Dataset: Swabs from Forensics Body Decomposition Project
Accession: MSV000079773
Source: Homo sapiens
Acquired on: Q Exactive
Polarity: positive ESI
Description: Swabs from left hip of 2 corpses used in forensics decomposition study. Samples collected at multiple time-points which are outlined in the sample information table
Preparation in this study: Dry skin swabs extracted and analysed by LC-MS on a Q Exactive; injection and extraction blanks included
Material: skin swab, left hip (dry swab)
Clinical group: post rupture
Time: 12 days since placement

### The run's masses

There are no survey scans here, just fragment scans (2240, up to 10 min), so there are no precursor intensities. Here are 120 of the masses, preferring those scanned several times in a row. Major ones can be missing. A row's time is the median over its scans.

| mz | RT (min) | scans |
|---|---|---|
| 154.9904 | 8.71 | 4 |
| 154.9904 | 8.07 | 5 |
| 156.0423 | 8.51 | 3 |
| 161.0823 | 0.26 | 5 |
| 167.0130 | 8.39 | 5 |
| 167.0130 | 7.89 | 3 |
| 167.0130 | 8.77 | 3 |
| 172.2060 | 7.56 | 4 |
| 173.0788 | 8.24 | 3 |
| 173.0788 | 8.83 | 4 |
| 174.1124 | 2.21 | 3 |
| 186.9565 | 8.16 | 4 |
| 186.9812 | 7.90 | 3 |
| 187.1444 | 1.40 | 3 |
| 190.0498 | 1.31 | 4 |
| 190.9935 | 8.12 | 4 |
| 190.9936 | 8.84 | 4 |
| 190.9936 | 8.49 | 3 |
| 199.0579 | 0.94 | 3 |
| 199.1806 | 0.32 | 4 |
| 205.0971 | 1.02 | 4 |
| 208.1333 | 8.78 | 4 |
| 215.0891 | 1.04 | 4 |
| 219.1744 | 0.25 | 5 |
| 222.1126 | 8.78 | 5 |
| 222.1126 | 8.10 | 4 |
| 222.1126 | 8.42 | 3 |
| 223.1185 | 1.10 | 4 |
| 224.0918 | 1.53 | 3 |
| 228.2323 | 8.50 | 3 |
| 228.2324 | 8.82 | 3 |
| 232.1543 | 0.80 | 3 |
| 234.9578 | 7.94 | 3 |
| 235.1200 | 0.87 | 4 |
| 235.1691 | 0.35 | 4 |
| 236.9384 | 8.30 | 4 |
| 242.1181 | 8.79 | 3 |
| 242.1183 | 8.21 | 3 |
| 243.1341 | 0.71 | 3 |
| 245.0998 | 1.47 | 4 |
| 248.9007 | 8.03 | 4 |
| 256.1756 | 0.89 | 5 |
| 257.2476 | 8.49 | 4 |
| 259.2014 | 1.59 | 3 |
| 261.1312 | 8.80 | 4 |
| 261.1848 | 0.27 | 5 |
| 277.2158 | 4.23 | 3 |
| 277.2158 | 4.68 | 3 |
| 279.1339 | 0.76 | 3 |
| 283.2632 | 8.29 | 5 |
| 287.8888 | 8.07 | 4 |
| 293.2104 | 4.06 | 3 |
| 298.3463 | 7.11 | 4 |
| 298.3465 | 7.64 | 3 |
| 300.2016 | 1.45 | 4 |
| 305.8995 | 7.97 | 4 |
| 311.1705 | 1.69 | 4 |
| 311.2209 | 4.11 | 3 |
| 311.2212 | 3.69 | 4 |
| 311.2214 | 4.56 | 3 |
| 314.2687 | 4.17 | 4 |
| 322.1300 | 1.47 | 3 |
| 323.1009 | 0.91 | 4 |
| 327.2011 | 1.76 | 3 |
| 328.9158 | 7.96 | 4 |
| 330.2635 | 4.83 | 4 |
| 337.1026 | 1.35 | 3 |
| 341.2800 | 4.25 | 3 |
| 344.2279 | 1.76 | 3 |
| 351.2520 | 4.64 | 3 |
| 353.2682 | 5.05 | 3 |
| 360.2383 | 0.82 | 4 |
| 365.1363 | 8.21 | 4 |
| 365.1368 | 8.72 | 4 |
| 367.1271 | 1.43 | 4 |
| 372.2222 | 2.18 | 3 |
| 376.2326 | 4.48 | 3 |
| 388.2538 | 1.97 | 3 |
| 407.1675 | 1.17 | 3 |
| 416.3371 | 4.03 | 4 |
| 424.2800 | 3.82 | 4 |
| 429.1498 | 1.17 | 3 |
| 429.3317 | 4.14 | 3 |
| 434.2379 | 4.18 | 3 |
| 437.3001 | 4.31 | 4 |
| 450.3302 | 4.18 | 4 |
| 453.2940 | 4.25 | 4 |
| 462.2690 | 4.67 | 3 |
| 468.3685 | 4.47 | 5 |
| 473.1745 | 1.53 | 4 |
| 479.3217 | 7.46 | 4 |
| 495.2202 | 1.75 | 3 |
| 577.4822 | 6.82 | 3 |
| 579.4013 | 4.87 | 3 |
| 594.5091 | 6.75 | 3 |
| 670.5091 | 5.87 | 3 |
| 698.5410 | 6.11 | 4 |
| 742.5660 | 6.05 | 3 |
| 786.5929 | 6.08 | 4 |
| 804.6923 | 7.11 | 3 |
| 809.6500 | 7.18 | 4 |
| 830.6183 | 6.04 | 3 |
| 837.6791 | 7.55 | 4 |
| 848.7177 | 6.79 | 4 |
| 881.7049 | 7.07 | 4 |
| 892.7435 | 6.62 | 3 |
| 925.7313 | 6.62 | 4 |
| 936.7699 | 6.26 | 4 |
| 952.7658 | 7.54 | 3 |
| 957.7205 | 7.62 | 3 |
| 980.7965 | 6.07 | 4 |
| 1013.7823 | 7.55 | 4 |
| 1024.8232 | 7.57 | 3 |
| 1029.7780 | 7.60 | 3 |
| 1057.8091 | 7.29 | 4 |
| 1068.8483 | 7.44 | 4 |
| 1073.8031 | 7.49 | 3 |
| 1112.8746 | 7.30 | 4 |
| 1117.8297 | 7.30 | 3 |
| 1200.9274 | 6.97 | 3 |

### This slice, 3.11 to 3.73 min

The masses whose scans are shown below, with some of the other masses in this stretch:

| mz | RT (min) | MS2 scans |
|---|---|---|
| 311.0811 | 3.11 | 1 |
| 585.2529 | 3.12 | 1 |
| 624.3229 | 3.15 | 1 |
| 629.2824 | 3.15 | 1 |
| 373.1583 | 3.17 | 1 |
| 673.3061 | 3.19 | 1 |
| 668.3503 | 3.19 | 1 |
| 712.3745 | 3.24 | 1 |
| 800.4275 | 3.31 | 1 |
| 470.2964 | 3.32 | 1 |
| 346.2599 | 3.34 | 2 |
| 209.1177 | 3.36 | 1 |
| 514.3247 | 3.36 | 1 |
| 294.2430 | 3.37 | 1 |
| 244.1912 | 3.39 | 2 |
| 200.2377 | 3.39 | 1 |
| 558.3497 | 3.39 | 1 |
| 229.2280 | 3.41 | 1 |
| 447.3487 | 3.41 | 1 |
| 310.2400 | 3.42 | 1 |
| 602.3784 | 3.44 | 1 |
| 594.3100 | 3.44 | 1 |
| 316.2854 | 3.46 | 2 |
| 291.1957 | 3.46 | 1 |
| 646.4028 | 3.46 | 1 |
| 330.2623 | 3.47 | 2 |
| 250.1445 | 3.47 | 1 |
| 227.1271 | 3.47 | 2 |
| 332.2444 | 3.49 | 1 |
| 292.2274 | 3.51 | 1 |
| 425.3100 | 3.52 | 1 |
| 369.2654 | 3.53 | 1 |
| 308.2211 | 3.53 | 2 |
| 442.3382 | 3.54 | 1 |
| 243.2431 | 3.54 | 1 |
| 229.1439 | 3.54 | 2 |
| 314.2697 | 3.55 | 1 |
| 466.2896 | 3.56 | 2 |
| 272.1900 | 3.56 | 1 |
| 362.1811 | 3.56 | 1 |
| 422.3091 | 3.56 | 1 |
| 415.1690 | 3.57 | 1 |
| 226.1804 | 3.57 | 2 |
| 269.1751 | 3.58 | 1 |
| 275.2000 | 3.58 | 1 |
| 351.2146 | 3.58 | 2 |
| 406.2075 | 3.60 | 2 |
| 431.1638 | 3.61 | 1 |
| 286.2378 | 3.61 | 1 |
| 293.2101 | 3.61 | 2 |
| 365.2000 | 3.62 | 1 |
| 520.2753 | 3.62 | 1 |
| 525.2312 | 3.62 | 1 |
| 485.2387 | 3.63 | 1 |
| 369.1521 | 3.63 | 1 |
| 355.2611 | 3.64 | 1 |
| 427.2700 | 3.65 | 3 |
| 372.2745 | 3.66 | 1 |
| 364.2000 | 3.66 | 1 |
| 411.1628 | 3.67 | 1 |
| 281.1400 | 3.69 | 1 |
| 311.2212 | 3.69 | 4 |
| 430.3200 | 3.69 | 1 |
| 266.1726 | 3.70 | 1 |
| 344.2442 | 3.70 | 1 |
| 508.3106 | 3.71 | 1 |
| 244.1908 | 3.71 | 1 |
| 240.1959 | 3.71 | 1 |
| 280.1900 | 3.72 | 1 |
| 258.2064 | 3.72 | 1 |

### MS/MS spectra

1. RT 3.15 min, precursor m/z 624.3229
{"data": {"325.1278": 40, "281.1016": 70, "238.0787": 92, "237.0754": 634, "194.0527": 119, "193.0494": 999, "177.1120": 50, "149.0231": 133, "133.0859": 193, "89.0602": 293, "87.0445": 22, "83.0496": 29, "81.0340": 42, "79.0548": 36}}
[M+NH4]+ of C28H46O14; a weak lead is O=C(OCCOCCOCCOCCOCCO)c1ccc(C(=O)OCCOCCOCCOCCOCCO)cc1 or something close to it. Class: Benzene and substituted derivatives.
Assigned peaks:
- 325.1278: C16H21O7+
- 281.1016: C14H17O6+
- 237.0754: C12H13O5+
- 193.0494: C10H9O4+
- 177.1120: C8H17O4+
- 149.0231: C8H5O3+
- 89.0602: C4H9O2+
- 81.0340: C5H5O+
Chance of each structure for C28H46O14 [M+NH4]+:
- O=C(OCCOCCOCCOCCOCCO)c1ccc(C(=O)OCCOCCOCCOCCOCCO)cc1 (33%)
- O=C(OCCOCCOCCOCCOCCO)c1ccccc1C(=O)OCCOCCOCCOCCOCCO (in silico) (4%)
- something else (63%)

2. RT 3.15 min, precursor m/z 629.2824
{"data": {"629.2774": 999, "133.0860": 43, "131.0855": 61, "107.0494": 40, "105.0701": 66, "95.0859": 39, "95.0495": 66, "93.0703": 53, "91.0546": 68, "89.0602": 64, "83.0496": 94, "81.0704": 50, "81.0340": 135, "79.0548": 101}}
Elutes with scan 1, and together they fit one molecule, C28H46O14, as [M+NH4]+ there and [M+Na]+ here. From this scan alone: Small ions: 131.0855 C10H11+, 105.0701 C8H9+, 95.0859 C7H11+, 95.0495 C6H7O+, 93.0703 C7H9+, 91.0546 C7H7+, 89.0602 C4H9O2+, 83.0496 C5H7O+, 81.0704 C6H9+, 81.0340 C5H5O+, 79.0548 C6H7+. Possible markers: 91.0546 (benzyl or tropylium), 89.0602 (polyethylene glycol unit). Formula candidates: C30H45O14+, score 0.16. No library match.

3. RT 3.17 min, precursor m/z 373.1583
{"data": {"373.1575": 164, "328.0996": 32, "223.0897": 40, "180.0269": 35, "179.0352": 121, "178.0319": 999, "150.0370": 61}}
Putatively Desacetyldiltiazem (C20H24N2O3S, [M+H]+): COc1ccc(C2Sc3ccccc3N(CCN(C)C)C(=O)C2O)cc1.
Assigned peaks:
- 373.1575: C20H25N2O3S+ precursor
- 328.0996: C18H18NO3S+ (C2H7N lost)
- 223.0897: C11H15N2OS+
- 178.0319: C9H8NOS+
- 150.0370: C8H8NS+

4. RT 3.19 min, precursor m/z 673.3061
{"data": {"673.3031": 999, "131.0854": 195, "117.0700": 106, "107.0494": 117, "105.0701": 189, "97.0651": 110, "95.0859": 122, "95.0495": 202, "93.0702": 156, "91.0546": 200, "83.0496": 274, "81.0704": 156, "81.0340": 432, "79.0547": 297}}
Ion C30H50NaO15+, likely [M+Na]+ of C30H50O15; structure open. This ion alone may not settle the call.
Assigned peaks:
- 673.3031: C30H50NaO15+ precursor
- 131.0854: C10H11+
- 117.0700: C9H9+
- 107.0494: C7H7O+
- 105.0701: C8H9+
- 97.0651: C6H9O+
- 95.0859: C7H11+
- 95.0495: C6H7O+
- 93.0702: C7H9+
- 91.0546: C7H7+
- 83.0496: C5H7O+
- 81.0704: C6H9+
- 81.0340: C5H5O+
- 79.0547: C6H7+

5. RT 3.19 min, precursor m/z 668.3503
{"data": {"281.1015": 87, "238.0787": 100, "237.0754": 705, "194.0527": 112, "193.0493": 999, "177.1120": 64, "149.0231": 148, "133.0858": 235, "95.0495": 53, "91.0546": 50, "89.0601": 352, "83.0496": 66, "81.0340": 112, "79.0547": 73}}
Elutes with scan 4, and together they fit one molecule, C30H50O15, as [M+Na]+ there and [M+NH4]+ here. That would make the ion C30H54NO15+.
Assigned peaks:
- 281.1015: C14H17O6+
- 237.0754: C12H13O5+
- 193.0493: C10H9O4+
- 177.1120: C8H17O4+
- 149.0231: C8H5O3+
- 95.0495: C6H7O+
- 91.0546: C7H7+
- 89.0601: C4H9O2+
- 83.0496: C5H7O+
- 81.0340: C5H5O+
- 79.0547: C6H7+

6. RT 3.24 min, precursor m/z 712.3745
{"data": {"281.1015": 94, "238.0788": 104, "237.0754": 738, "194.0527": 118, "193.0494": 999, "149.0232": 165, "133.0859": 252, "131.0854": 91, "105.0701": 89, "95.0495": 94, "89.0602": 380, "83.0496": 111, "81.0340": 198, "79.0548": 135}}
Ion C32H58NO16+, likely [M+NH4]+ of C32H54O16; structure open.
Assigned peaks:
- 281.1015: C14H17O6+
- 237.0754: C12H13O5+
- 193.0494: C10H9O4+
- 149.0232: C8H5O3+
- 131.0854: C10H11+
- 105.0701: C8H9+
- 95.0495: C6H7O+
- 89.0602: C4H9O2+
- 83.0496: C5H7O+
- 81.0340: C5H5O+
- 79.0548: C6H7+
Chance of each structure for C32H54O16 [M+NH4]+:
- O=C(OCCOCCOCCOCCOCCOCCO)c1ccccc1C(=O)OCCOCCOCCOCCOCCOCCO (in silico) (9%)
- O=C(OCCOCCOCCOCCOCCOCCO)c1ccc(C(=O)OCCOCCOCCOCCOCCOCCO)cc1 (in silico) (3%)
- something else (88%)

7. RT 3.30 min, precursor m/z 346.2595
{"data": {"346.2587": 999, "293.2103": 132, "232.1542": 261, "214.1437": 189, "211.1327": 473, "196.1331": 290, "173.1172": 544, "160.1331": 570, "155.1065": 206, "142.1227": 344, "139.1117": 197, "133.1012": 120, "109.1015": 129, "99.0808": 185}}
Ion C18H36NO5+, likely [M+H]+ of C18H35NO5; structure open.
Assigned peaks:
- 346.2587: C18H36NO5+ precursor
- 293.2103: C18H29O3+ (2 H2O + NH3 lost)
- 232.1542: C11H22NO4+
- 214.1437: C11H20NO3+
- 173.1172: C9H17O3+
- 160.1331: C8H18NO2+
- 155.1065: C9H15O2+
- 142.1227: C8H16NO+
- 139.1117: C9H15O+
- 109.1015: C8H13+
- 99.0808: C6H11O+

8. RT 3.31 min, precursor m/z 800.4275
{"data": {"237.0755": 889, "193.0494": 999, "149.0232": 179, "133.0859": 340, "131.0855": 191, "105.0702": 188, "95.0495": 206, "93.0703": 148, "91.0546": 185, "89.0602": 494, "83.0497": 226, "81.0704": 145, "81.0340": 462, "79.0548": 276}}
Small ions: 131.0855 C10H11+, 105.0702 C8H9+, 95.0495 C6H7O+, 93.0703 C7H9+, 91.0546 C7H7+, 89.0602 C4H9O2+, 83.0497 C5H7O+, 81.0704 C6H9+, 81.0340 C5H5O+, 79.0548 C6H7+. Possible markers: 91.0546 (benzyl or tropylium), 89.0602 (polyethylene glycol unit). Formula: undetermined. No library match.

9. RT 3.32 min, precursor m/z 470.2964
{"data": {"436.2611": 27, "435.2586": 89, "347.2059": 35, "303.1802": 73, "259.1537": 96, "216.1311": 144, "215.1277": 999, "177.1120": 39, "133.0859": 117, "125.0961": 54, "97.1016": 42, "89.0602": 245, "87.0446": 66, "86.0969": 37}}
Ion C21H44NO10+, likely [M+NH4]+ of C21H40O10; structure open.
Assigned peaks:
- 435.2586: C21H39O9+ (H2O + NH3 lost)
- 215.1277: C11H19O4+
- 125.0961: C8H13O+
- 97.1016: C7H13+
- 89.0602: C4H9O2+
- 87.0446: C4H7O2+
Chance of each structure for C21H40O10 [M+NH4]+:
- O=C(O)CCCCCCCC(=O)OCCOCCOCCOCCOCCOCCO (in silico) (19%)
- something else (81%)

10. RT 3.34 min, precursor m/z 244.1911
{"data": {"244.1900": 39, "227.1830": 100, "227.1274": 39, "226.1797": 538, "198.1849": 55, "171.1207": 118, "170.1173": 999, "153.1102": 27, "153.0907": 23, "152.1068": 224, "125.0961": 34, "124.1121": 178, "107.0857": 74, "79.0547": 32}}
Ion C13H26NO3+, likely [M+H]+ of C13H25NO3; structure open.
Assigned peaks:
- 244.1900: C13H26NO3+ precursor
- 226.1797: C13H24NO2+ (H2O lost)
- 198.1849: C12H24NO+ (CH2O2 lost)
- 170.1173: C9H16NO2+ (C4H10O lost)
- 124.1121: C8H14N+
- 107.0857: C8H11+
Chance of each structure for C13H25NO3 [M+H]+:
- CC(C)CNC(=O)CCCCCCCC(=O)O (in silico) (15%)
- 9-(butylamino)-9-oxononanoic acid, CCCCNC(=O)CCCCCCCC(=O)O (12%)
- CCC(C)NC(=O)CCCCCCCC(=O)O (in silico) (3%)
- something else (70%)

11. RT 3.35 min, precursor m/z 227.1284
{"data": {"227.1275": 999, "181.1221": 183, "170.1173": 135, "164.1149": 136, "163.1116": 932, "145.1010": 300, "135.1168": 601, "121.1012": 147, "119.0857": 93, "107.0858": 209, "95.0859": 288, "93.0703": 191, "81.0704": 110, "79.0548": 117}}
Ion C12H19O4+, likely [M+H]+ of C12H18O4; structure open.
Assigned peaks:
- 227.1275: C12H19O4+ precursor
- 181.1221: C11H17O2+ (CH2O2 lost)
- 163.1116: C11H15O+ (CH2O2 + H2O lost)
- 145.1010: C11H13+
- 135.1168: C10H15+ (C2H4O4 lost)
- 121.1012: C9H13+
- 119.0857: C9H11+
- 107.0858: C8H11+
- 95.0859: C7H11+
- 93.0703: C7H9+
- 81.0704: C6H9+
- 79.0548: C6H7+

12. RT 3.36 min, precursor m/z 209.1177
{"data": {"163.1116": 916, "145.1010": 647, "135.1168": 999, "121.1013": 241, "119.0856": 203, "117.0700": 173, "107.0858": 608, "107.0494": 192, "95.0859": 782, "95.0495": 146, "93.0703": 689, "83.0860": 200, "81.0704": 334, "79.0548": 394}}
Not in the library, but it fragments like Dihydroactinidiolide (CC1(C)CCCC2(C)OC(=O)C=C12) offset by +27.9949 = +CO. That gives C12H16O3 ([M+H]+). The formula is firmer than the structure.
Assigned peaks:
- 163.1116: C11H15O+ (CH2O2 lost)
- 145.1010: C11H13+ (CH2O2 + H2O lost)
- 135.1168: C10H15+ (C2H2O3 lost)
- 121.1013: C9H13+ (C3H4O3 lost)
- 119.0856: C9H11+ (C3H6O3 lost)
- 117.0700: C9H9+ (C3H8O3 lost)
- 107.0858: C8H11+
- 107.0494: C7H7O+
- 95.0859: C7H11+
- 95.0495: C6H7O+
- 93.0703: C7H9+
- 81.0704: C6H9+
- 79.0548: C6H7+

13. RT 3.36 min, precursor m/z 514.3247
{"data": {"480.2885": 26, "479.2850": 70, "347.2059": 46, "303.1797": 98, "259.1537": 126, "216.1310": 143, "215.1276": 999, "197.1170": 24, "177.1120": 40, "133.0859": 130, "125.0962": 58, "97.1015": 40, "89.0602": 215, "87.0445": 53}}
Ion C23H48NO11+, likely [M+NH4]+ of C23H44O11; structure open.
Assigned peaks:
- 479.2850: C23H43O10+ (H2O + NH3 lost)
- 259.1537: C13H23O5+
- 215.1276: C11H19O4+
- 125.0962: C8H13O+
- 89.0602: C4H9O2+
- 87.0445: C4H7O2+

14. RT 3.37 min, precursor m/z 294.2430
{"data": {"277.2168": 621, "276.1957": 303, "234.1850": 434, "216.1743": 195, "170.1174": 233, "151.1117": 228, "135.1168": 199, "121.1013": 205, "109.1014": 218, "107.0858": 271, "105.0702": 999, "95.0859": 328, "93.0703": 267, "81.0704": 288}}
Composition C18H32NO2+; not identified further.
Assigned peaks:
- 277.2168: C18H29O2+ (NH3 lost)
- 234.1850: C15H24NO+ (C3H8O lost)
- 216.1743: C15H22N+
- 170.1174: C9H16NO2+
- 151.1117: C10H15O+
- 135.1168: C10H15+
- 121.1013: C9H13+
- 109.1014: C8H13+
- 107.0858: C8H11+
- 105.0702: C8H9+
- 95.0859: C7H11+
- 93.0703: C7H9+
- 81.0704: C6H9+

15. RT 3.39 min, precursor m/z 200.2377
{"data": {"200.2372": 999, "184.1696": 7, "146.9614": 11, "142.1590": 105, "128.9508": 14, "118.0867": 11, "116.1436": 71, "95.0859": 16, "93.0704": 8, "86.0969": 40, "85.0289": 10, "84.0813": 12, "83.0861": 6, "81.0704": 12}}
Tentative composition C13H30N+. Class: Organonitrogen compounds.
Assigned peaks:
- 200.2372: C13H30N+ precursor
- 142.1590: C9H20N+ (C4H10 lost)
- 116.1436: C7H18N+ (C6H12 lost)
- 86.0969: C5H12N+
- 83.0861: C6H11+

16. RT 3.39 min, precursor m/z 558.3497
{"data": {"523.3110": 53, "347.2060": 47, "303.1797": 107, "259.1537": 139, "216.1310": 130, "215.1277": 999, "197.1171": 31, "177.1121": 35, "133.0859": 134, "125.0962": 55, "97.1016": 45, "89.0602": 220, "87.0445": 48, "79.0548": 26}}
Ion C25H52NO12+, likely [M+NH4]+ of C25H48O12; structure open.
Assigned peaks:
- 523.3110: C25H47O11+ (H2O + NH3 lost)
- 303.1797: C15H27O6+
- 259.1537: C13H23O5+
- 215.1277: C11H19O4+
- 125.0962: C8H13O+
- 97.1016: C7H13+
- 89.0602: C4H9O2+
- 87.0445: C4H7O2+
Chance of each structure for C25H48O12 [M+NH4]+:
- O=C(O)CCCCCCCC(=O)OCCOCCOCCOCCOCCOCCOCCOCCO (in silico) (13%)
- O=C(CCCCCCCC(=O)OCCOCCOCCOCCO)OCCOCCOCCOCCO (in silico) (9%)
- something else (78%)

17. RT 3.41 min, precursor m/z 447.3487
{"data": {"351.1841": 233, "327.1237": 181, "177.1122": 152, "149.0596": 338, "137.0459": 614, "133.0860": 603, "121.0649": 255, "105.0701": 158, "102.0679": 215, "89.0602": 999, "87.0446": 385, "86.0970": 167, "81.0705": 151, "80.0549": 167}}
Small ions: 105.0701 C8H9+, 89.0602 C4H9O2+, 87.0446 C4H7O2+, 86.0970 C5H12N+, 81.0705 C6H9+. Possible markers: 89.0602 (polyethylene glycol unit), 86.0970 (leucine or isoleucine immonium). Formula: undetermined. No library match.

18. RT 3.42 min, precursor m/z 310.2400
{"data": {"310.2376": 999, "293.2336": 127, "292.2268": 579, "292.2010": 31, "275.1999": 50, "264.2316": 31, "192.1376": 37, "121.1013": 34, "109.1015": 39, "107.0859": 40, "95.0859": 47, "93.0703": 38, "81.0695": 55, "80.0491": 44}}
Small ions: 109.1015 C8H13+, 107.0859 C8H11+, 95.0859 C7H11+, 93.0703 C7H9+, 81.0695 C6H9+, 80.0491 C5H6N+. Formula: undetermined. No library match.

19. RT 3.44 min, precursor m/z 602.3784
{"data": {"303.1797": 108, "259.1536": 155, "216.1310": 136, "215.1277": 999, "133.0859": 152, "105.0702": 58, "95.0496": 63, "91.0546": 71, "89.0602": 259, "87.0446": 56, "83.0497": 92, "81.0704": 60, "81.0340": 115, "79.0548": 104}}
Small ions: 105.0702 C8H9+, 95.0496 C6H7O+, 91.0546 C7H7+, 89.0602 C4H9O2+, 87.0446 C4H7O2+, 83.0497 C5H7O+, 81.0704 C6H9+, 81.0340 C5H5O+, 79.0548 C6H7+. Possible markers: 89.0602 (polyethylene glycol unit). Formula candidates: C33H52N3O7+, score 0.14. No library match.

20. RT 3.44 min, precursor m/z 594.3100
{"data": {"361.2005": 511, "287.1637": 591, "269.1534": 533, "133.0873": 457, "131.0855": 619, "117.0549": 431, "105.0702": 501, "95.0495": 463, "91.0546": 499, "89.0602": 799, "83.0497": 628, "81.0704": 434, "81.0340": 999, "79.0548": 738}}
Small ions: 131.0855 C10H11+, 117.0549 C5H9O3+, 105.0702 C8H9+, 95.0495 C6H7O+, 91.0546 C7H7+, 89.0602 C4H9O2+, 83.0497 C5H7O+, 81.0704 C6H9+, 81.0340 C5H5O+, 79.0548 C6H7+. Possible markers: 91.0546 (benzyl or tropylium), 89.0602 (polyethylene glycol unit). Formula: undetermined. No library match.

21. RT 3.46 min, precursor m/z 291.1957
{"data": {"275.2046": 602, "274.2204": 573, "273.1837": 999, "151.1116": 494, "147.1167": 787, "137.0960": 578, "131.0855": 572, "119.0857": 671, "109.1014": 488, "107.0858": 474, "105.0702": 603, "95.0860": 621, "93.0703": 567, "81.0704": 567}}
Small ions: 147.1167 C11H15+, 131.0855 C10H11+, 119.0857 C9H11+, 109.1014 C8H13+, 107.0858 C8H11+, 105.0702 C8H9+, 95.0860 C7H11+, 93.0703 C7H9+, 81.0704 C6H9+. Formula: undetermined. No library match.

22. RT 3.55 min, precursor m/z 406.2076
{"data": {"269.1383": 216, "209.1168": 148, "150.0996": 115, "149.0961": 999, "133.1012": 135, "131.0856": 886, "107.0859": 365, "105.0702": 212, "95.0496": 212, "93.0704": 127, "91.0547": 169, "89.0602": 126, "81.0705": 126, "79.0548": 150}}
Ion C18H32NO9+, likely [M+NH4]+ of C18H28O9; structure open.
Assigned peaks:
- 269.1383: C14H21O5+
- 209.1168: C12H17O3+
- 149.0961: C10H13O+
- 131.0856: C10H11+
- 107.0859: C8H11+
- 105.0702: C8H9+
- 95.0496: C6H7O+
- 93.0704: C7H9+
- 91.0547: C7H7+
- 89.0602: C4H9O2+
- 81.0705: C6H9+
- 79.0548: C6H7+
Chance of each structure for C18H28O9 [M+NH4]+:
- CC(=O)OCC(OC(C)=O)C1(C)CCC(C(C)(COC(C)=O)OC(C)=O)O1 (11%)
- something else (89%)

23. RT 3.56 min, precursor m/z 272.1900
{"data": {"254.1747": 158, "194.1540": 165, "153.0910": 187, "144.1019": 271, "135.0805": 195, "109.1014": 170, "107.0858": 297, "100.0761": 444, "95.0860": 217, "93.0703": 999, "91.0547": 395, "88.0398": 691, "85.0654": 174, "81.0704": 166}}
Small ions: 109.1014 C8H13+, 107.0858 C8H11+, 95.0860 C7H11+, 93.0703 C7H9+, 81.0704 C6H9+. Formula: undetermined. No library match.

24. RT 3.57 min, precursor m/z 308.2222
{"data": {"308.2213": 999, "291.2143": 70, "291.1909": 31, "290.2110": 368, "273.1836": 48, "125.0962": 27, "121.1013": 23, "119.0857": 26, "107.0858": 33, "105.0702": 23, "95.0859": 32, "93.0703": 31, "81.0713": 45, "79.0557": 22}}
Composition C18H30NO3+; not identified further.
Assigned peaks:
- 308.2213: C18H30NO3+ precursor
- 290.2110: C18H28NO2+ (H2O lost)
- 125.0962: C8H13O+
- 121.1013: C9H13+
- 119.0857: C9H11+
- 107.0858: C8H11+
- 105.0702: C8H9+
- 95.0859: C7H11+
- 93.0703: C7H9+

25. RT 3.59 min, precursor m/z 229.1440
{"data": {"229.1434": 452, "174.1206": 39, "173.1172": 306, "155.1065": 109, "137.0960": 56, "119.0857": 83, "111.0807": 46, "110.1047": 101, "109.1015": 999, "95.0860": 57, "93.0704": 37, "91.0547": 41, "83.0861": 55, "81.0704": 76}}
Ion C12H21O4+, likely [M+H]+ of C12H20O4; structure open.
Assigned peaks:
- 229.1434: C12H21O4+ precursor
- 173.1172: C9H17O3+ (C3H4O lost)
- 155.1065: C9H15O2+ (C3H6O2 lost)
- 137.0960: C9H13O+ (C3H8O3 lost)
- 119.0857: C9H11+
- 111.0807: C7H11O+
- 109.1015: C8H13+
- 95.0860: C7H11+
- 91.0547: C7H7+
- 83.0861: C6H11+
- 81.0704: C6H9+

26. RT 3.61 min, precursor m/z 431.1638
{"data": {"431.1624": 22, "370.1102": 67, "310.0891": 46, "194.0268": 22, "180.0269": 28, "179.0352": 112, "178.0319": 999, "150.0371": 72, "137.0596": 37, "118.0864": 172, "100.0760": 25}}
Small ions: 118.0864 C5H12NO2+. Formula candidates: C22H27N2O5S+, score 0.25. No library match.

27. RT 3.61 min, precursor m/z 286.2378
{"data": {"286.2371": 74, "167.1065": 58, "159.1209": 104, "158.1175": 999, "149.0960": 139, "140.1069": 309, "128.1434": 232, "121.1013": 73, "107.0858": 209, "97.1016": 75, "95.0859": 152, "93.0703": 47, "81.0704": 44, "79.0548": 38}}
Tentative composition C16H32NO3+.
Assigned peaks:
- 286.2371: C16H32NO3+ precursor
- 158.1175: C8H16NO2+
- 149.0960: C10H13O+
- 140.1069: C8H14NO+
- 128.1434: C8H18N+
- 121.1013: C9H13+
- 107.0858: C8H11+
- 97.1016: C7H13+
- 95.0859: C7H11+
- 93.0703: C7H9+
- 81.0704: C6H9+

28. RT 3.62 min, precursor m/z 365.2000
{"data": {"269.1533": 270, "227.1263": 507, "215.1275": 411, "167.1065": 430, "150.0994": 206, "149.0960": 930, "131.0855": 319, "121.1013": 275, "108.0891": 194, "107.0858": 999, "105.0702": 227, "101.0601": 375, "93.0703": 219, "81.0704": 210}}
Small ions: 131.0855 C10H11+, 121.1013 C9H13+, 107.0858 C8H11+, 105.0702 C8H9+, 93.0703 C7H9+, 81.0704 C6H9+. Formula: undetermined. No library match.

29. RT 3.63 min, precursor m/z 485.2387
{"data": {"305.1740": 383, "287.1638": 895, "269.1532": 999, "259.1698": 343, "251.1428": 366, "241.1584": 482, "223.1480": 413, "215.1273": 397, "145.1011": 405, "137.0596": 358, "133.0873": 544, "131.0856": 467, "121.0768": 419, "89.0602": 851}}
Small ions: 145.1011 C11H13+, 131.0856 C10H11+, 89.0602 C4H9O2+. Possible markers: 89.0602 (polyethylene glycol unit). Formula: undetermined. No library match.

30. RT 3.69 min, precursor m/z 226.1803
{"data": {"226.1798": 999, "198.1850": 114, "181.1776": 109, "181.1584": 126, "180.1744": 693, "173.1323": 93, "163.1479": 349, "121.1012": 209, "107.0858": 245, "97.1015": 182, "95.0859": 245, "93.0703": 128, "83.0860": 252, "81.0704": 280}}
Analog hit: Brassylic acid | O=C(O)CCCCCCCCCCCC(=O)O | [M+H-H2O]+ | delta -0.9840 | +HN -O. That gives C13H24NO2+. Reads as O replaced by NH (such as acid to amide). Treat the relationship as a lead only.
Assigned peaks:
- 226.1798: C13H24NO2+ precursor
- 181.1584: C12H21O+ (CH3NO lost)
- 180.1744: C12H22N+ (CH2O2 lost)
- 173.1323: C13H17+ (2 H2O + NH3 lost)
- 163.1479: C12H19+ (CH5NO2 lost)
- 121.1012: C9H13+
- 107.0858: C8H11+
- 97.1015: C7H13+
- 95.0859: C7H11+
- 93.0703: C7H9+
- 83.0860: C6H11+
- 81.0704: C6H9+

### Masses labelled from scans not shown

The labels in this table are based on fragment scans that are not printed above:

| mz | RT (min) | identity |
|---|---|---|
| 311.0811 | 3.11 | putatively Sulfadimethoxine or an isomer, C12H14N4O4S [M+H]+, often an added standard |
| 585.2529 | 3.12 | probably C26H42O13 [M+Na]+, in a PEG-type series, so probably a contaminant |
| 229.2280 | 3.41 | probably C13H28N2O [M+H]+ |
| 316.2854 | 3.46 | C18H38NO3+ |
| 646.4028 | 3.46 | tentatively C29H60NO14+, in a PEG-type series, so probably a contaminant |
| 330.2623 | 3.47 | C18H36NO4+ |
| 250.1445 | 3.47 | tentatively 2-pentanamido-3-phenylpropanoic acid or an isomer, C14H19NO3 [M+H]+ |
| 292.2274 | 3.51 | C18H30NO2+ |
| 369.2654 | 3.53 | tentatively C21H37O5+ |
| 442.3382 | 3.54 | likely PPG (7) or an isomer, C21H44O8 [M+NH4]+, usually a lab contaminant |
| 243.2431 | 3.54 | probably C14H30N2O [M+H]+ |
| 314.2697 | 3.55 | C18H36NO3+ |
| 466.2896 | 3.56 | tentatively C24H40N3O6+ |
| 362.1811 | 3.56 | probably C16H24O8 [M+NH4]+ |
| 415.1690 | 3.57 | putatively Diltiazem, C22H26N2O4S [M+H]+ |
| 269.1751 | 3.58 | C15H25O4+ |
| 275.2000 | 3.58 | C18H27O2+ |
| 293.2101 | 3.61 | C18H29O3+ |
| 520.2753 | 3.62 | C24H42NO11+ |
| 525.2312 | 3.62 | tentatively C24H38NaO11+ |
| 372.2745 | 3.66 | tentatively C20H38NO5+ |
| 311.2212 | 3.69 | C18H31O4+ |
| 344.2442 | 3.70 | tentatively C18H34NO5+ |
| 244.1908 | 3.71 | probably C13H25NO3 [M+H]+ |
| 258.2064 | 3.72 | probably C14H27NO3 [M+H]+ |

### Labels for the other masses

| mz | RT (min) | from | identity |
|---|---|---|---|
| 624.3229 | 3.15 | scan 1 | tentatively O=C(OCCOCCOCCOCCOCCO)c1ccc(C(=O)OCCOCCOCCOCCOCCO)cc1 or an isomer, C28H46O14 [M+NH4]+, usually a lab contaminant |
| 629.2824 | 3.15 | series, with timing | probably [M+Na]+ of the molecule that gives 624.3229 (C28H46O14), usually a lab contaminant |
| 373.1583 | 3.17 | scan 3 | putatively Desacetyldiltiazem, C20H24N2O3S [M+H]+ |
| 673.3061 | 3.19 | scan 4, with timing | probably [M+Na]+ of the molecule that gives 668.3503 (C30H50O15), in a PEG-type series, so probably a contaminant |
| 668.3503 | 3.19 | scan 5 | probably C30H50O15 [M+NH4]+, in a PEG-type series, so probably a contaminant |
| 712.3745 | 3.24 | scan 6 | probably C32H54O16 [M+NH4]+, in a PEG-type series, so probably a contaminant |
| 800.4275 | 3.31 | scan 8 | not assigned |
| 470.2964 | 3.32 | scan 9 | probably C21H40O10 [M+NH4]+, in a PEG-type series, so probably a contaminant |
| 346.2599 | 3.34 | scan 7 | probably C18H35NO5 [M+H]+ |
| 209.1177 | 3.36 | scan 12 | probably C12H16O3 [M+H]+ |
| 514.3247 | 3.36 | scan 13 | probably C23H44O11 [M+NH4]+, in a PEG-type series, so probably a contaminant |
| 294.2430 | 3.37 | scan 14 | C18H32NO2+ |
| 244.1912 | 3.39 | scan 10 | probably C13H25NO3 [M+H]+ |
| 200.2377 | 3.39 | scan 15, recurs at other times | tentatively C13H30N+ (perhaps background, or a peak's tail) |
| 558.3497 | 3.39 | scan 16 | probably C25H48O12 [M+NH4]+, in a PEG-type series, so probably a contaminant |
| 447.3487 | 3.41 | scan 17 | not assigned |
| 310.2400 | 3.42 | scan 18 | not assigned |
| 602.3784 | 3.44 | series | likely a PEG-type polymer or detergent, one of a series 44.026 Da apart in neutral mass |
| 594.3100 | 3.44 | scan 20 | not assigned |
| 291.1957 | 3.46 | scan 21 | not assigned |
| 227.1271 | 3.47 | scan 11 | probably C12H18O4 [M+H]+ |
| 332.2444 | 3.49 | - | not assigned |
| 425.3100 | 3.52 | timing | probably [M+H]+ of the molecule that gives 442.3382 (likely PPG (7) or an isomer), usually a lab contaminant |
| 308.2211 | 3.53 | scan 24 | C18H30NO3+ |
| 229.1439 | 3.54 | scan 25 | probably C12H20O4 [M+H]+ |
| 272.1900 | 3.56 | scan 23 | not assigned |
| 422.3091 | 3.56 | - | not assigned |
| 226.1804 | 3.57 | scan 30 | C13H24NO2+ |
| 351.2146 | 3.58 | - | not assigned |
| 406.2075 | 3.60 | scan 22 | probably C18H28O9 [M+NH4]+ |
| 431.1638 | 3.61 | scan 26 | not assigned |
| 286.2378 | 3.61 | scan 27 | tentatively C16H32NO3+ |
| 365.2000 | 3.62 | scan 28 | not assigned |
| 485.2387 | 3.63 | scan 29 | not assigned |
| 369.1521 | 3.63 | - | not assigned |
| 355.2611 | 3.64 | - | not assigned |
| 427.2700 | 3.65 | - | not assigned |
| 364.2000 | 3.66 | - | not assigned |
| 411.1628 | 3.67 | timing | probably [M+Na]+ of the molecule that gives 406.2075 (C18H28O9) |
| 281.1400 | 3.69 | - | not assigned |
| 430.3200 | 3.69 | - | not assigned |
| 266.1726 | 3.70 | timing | probably [M+Na]+ of the molecule that gives 244.1908 (C13H25NO3) |
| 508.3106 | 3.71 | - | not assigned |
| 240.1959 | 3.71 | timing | probably [M+H-H2O]+ of the molecule that gives 258.2064 (C14H27NO3) |
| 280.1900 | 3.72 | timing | probably [M+Na]+ of the molecule that gives 258.2064 (C14H27NO3) |

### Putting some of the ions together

- At 3.15 min, 2 masses probably come from one molecule, tentatively O=C(OCCOCCOCCOCCOCCO)c1ccc(C(=O)OCCOCCOCCOCCOCCO)cc1 or an isomer (C28H46O14), usually a lab contaminant: 624.3229 [M+NH4]+ and 629.2824 [M+Na]+.
- At 3.19 min, 2 masses probably come from one molecule, C30H50O15, in a PEG-type series, so probably a contaminant: 668.3503 [M+NH4]+ and 673.3061 [M+Na]+.
- At 3.54 min, 2 masses probably come from one molecule, likely PPG (7) or an isomer (C21H44O8), usually a lab contaminant: 442.3382 [M+NH4]+ and 425.3100 [M+H]+.
- At 3.60 min, 2 masses probably come from one molecule, C18H28O9: 406.2075 [M+NH4]+ and 411.1628 [M+Na]+.
- At 3.71 min, 2 masses probably come from one molecule, C13H25NO3: 244.1908 [M+H]+ and 266.1726 [M+Na]+.
- At 3.72 min, 3 masses probably come from one molecule, C14H27NO3: 258.2064 [M+H]+, 280.1900 [M+Na]+ and 240.1959 [M+H-H2O]+.